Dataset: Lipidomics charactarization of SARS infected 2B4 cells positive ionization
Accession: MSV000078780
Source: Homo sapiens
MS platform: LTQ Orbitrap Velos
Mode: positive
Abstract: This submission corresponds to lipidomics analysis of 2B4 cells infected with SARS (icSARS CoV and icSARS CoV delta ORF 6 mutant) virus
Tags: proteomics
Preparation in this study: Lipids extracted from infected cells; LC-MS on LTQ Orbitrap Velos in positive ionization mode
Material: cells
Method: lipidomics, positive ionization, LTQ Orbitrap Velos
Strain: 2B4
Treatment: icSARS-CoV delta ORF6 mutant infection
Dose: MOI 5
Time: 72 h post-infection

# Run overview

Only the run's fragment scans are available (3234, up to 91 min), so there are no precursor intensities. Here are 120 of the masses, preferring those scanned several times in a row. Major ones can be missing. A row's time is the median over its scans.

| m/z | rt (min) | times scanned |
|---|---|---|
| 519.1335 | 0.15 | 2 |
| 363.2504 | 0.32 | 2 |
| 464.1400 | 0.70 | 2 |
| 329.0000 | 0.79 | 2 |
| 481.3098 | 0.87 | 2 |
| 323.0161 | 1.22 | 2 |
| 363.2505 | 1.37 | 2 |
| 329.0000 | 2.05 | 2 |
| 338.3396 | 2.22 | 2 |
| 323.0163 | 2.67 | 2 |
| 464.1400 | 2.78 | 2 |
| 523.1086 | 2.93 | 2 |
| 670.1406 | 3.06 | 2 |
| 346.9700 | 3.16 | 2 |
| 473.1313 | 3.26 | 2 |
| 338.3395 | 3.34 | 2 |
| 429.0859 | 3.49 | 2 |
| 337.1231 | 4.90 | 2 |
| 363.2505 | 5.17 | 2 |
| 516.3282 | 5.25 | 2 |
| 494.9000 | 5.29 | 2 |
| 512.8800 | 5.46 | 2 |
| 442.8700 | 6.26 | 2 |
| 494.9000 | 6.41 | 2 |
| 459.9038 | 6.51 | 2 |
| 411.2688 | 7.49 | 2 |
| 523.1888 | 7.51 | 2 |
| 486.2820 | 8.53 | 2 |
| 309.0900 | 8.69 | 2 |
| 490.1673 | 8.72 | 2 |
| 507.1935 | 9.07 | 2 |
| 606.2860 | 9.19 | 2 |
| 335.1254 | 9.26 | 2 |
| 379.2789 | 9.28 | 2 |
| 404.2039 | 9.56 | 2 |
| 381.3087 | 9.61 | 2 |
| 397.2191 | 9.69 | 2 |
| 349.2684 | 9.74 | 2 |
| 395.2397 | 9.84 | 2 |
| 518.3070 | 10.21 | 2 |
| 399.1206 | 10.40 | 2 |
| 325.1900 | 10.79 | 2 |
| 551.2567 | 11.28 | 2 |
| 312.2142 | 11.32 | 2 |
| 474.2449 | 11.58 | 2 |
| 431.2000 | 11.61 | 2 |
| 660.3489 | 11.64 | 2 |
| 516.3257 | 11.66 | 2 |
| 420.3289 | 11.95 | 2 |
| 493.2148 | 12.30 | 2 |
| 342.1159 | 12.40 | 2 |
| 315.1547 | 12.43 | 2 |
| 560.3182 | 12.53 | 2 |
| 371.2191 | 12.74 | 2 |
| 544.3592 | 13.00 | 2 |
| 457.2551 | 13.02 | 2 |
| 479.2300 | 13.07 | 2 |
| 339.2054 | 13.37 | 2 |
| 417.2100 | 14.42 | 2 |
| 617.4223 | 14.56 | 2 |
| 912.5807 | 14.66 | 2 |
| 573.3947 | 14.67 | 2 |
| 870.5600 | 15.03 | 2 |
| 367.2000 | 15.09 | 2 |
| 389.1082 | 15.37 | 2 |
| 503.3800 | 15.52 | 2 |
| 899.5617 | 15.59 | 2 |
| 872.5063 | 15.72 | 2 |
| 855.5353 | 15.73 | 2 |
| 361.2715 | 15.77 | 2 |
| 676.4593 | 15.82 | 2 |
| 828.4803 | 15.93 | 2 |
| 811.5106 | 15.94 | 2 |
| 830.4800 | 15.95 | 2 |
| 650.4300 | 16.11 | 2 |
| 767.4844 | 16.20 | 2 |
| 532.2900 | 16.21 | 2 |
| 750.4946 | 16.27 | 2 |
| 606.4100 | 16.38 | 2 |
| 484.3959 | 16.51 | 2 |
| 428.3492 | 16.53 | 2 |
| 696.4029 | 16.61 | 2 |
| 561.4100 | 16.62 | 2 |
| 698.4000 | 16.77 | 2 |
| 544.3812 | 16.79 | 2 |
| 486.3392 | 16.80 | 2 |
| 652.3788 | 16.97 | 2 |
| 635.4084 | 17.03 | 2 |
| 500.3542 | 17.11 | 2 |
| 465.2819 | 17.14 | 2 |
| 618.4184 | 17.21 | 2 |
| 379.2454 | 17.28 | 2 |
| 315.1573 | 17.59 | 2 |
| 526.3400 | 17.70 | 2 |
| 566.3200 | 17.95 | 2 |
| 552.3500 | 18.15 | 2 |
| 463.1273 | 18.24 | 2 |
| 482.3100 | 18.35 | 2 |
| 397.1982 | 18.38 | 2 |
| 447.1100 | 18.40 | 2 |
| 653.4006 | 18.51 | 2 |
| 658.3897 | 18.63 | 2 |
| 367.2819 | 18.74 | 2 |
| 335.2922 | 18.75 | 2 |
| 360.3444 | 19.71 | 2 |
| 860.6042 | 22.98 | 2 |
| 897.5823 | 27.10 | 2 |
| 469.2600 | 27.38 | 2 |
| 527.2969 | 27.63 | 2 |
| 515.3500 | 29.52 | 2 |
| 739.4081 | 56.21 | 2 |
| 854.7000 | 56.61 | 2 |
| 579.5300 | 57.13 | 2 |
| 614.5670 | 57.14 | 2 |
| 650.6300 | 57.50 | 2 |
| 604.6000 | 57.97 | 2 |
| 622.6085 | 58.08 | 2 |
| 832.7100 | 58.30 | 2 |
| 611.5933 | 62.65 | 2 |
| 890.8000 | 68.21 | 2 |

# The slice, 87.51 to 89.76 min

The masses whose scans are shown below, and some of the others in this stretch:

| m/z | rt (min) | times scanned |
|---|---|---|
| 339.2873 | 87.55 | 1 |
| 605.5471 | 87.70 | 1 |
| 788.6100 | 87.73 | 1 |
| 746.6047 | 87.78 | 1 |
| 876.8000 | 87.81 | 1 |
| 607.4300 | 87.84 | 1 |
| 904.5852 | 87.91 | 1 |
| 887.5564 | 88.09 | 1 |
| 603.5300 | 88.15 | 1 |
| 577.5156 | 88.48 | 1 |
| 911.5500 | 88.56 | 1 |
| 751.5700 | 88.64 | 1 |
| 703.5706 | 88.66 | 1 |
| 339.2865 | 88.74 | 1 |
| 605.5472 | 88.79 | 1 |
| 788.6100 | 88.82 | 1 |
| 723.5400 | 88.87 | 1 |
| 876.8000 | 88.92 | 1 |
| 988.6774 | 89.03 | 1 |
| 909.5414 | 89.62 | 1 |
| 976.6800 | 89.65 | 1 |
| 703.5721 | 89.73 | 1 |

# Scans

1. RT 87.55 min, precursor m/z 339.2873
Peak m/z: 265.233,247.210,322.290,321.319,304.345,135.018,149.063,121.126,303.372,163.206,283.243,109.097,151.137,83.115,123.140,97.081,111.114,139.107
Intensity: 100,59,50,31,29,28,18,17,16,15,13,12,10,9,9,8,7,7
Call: The ion is C21H39O3+. This scan alone may not settle the call. Much of the strong signal is not assigned to this ion.

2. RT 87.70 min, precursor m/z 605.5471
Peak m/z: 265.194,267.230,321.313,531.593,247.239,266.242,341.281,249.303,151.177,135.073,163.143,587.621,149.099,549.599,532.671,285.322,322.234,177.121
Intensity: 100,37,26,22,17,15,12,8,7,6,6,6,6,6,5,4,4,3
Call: Ion formula probably C39H73O4+. Confidence 0.58.
Peak assignments: 247.239 = C18H31+ | 265.194 = C20H25+ | 267.230 = C17H31O2+ | 321.313 = C22H41O+

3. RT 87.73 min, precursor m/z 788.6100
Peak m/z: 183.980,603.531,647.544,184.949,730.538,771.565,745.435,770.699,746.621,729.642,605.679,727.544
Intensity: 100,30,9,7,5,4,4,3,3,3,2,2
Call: Ion formula probably C44H87NO8P+. This scan alone may not settle the call. Confidence 0.72.
Peak assignments: 184.949 = C2H2O8P+ | 603.531 = C39H71O4+ | 730.538 = C40H77NO8P+

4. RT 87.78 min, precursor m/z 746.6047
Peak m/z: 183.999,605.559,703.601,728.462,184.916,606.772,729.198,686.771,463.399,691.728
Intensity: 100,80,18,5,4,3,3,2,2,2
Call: Losses from the precursor: HNCO to 703.601. Candidate ion formulas, none certain: C42H85NO7P+ 0.58. The first would be C42H84NO7P as [M+H]+. Under C42H85NO7P+: fragments: 703.601 C41H84O6P+, 605.559 C36H78O4P+, 183.999 C3H7NO6P+. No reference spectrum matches.

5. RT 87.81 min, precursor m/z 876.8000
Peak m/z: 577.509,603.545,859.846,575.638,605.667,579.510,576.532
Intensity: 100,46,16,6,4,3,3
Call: The ion is C55H106NO6+. Confidence 0.99. Likely class: Glycerolipids.

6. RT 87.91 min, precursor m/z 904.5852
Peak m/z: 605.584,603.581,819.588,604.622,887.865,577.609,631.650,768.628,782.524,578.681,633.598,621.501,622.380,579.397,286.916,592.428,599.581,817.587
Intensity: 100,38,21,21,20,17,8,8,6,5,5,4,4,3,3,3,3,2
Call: Tentatively the lipid PI 38:4 (C47H83O13P, [M+NH4]+). Confidence 0.58.
Peak assignments: 605.584 = C40H77O3+

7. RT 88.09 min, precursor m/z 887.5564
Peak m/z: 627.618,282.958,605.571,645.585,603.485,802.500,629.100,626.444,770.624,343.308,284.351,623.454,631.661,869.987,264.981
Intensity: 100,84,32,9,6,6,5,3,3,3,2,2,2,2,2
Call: Ion formula probably C47H84O13P+. This scan alone may not settle the call.

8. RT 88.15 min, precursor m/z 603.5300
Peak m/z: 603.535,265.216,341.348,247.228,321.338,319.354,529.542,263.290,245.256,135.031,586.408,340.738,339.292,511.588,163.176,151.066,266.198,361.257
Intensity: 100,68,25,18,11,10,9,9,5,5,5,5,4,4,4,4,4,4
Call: Likely formula C39H72O5 ([M+H-H2O]+, ion C39H71O4+). Confidence 0.85. Likely class: Glycerolipids. This scan alone may not settle the call.
Peak assignments: 247.228 = C14H31O3+ | 265.216 = C17H29O2+ | 339.292 = C21H39O3+ | 603.535 = precursor

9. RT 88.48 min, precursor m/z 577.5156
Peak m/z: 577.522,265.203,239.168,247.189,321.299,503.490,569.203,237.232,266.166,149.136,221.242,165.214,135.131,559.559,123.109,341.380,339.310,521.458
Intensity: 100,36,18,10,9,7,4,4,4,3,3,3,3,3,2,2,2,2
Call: Ion formula probably C37H69O4+. This scan alone may not settle the call.

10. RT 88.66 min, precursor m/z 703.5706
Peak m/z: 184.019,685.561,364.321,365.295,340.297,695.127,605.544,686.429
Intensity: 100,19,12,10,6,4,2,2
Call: Losses from the precursor: H2O to 685.561. Candidate ion formulas, none certain: C39H80N2O6P+ 0.53. The first would be C39H79N2O6P as [M+H]+. Under C39H80N2O6P+: fragment formulas: 685.561 C39H78N2O5P+, 364.321 C23H42NO2+, 340.297 C24H38N+. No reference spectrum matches.

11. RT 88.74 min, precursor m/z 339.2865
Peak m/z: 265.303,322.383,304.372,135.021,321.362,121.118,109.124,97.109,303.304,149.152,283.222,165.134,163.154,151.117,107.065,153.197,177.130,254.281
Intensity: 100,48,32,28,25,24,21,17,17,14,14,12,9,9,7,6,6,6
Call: Ion formula probably C21H39O3+. This scan alone may not settle the call. Much of the strong signal is not assigned to this ion.

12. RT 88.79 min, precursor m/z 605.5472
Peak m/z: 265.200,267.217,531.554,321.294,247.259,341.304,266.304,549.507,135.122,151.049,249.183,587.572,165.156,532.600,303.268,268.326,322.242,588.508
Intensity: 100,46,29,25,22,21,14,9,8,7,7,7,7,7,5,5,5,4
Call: The ion is C39H73O4+. This scan alone may not settle the call.

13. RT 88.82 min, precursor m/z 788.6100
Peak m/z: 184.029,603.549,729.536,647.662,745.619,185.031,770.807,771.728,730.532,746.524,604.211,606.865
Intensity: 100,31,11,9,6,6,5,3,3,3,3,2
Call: Tentatively the lipid PC 36:1 (C44H86NO8P, [M+H]+). This scan alone may not settle the call. Confidence 0.66.
Peak assignments: 729.536 = C41H78O8P+

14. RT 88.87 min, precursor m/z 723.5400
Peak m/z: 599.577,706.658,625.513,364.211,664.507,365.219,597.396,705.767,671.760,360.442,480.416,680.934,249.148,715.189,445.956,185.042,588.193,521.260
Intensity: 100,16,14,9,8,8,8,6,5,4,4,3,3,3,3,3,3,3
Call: Candidate ion formulas, none certain: C42H75O9+ 0.11. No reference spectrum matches.

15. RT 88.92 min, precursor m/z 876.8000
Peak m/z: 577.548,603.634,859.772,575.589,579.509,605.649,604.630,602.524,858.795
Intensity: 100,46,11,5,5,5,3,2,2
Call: Ion formula probably C55H106NO6+. Confidence 0.80.
Peak assignments: 577.548 = C38H73O3+ | 859.772 = C55H103O6+

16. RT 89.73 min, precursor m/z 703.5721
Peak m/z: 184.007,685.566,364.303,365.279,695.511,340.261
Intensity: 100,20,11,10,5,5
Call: Losses from the precursor: H2O to 685.566. Candidate ion formulas, none certain: C39H80N2O6P+ 0.18. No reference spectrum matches.

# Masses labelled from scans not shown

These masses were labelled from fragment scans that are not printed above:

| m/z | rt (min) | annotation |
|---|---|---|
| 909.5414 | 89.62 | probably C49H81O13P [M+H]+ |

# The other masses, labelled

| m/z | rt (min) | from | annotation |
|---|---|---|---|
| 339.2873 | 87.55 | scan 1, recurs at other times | probably C21H39O3+ (the spectrum may be mixed) (perhaps background, or a peak's tail) |
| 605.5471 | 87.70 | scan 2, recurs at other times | tentatively C39H73O4+ (perhaps background, or a peak's tail) |
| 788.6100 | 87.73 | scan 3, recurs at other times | tentatively C44H87NO8P+ (perhaps background, or a peak's tail) |
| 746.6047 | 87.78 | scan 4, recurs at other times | unknown (perhaps background, or a peak's tail) |
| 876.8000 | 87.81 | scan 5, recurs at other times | C55H106NO6+ (perhaps background, or a peak's tail) |
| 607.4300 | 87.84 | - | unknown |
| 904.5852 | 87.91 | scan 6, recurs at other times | tentatively PI 38:4, C47H83O13P [M+NH4]+ (perhaps background, or a peak's tail) |
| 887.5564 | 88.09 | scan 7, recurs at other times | tentatively C47H84O13P+ (perhaps background, or a peak's tail) |
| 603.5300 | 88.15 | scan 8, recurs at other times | probably C39H72O5 [M+H-H2O]+ (perhaps background, or a peak's tail) |
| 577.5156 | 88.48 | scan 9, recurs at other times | tentatively C37H69O4+ (perhaps background, or a peak's tail) |
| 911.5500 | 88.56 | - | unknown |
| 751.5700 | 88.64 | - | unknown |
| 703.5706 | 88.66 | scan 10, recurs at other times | unknown (perhaps background, or a peak's tail) |
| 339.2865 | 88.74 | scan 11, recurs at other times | tentatively C21H39O3+ (the spectrum may be mixed) (perhaps background, or a peak's tail) |
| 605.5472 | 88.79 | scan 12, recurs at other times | probably C39H73O4+ (perhaps background, or a peak's tail) |
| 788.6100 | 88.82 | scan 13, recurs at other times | tentatively PC 36:1, C44H86NO8P [M+H]+ (perhaps background, or a peak's tail) |
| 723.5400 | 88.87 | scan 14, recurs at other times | unknown (perhaps background, or a peak's tail) |
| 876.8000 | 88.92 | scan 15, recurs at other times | tentatively C55H106NO6+ (perhaps background, or a peak's tail) |
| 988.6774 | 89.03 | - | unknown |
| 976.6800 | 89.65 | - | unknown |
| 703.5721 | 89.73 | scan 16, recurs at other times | unknown (perhaps background, or a peak's tail) |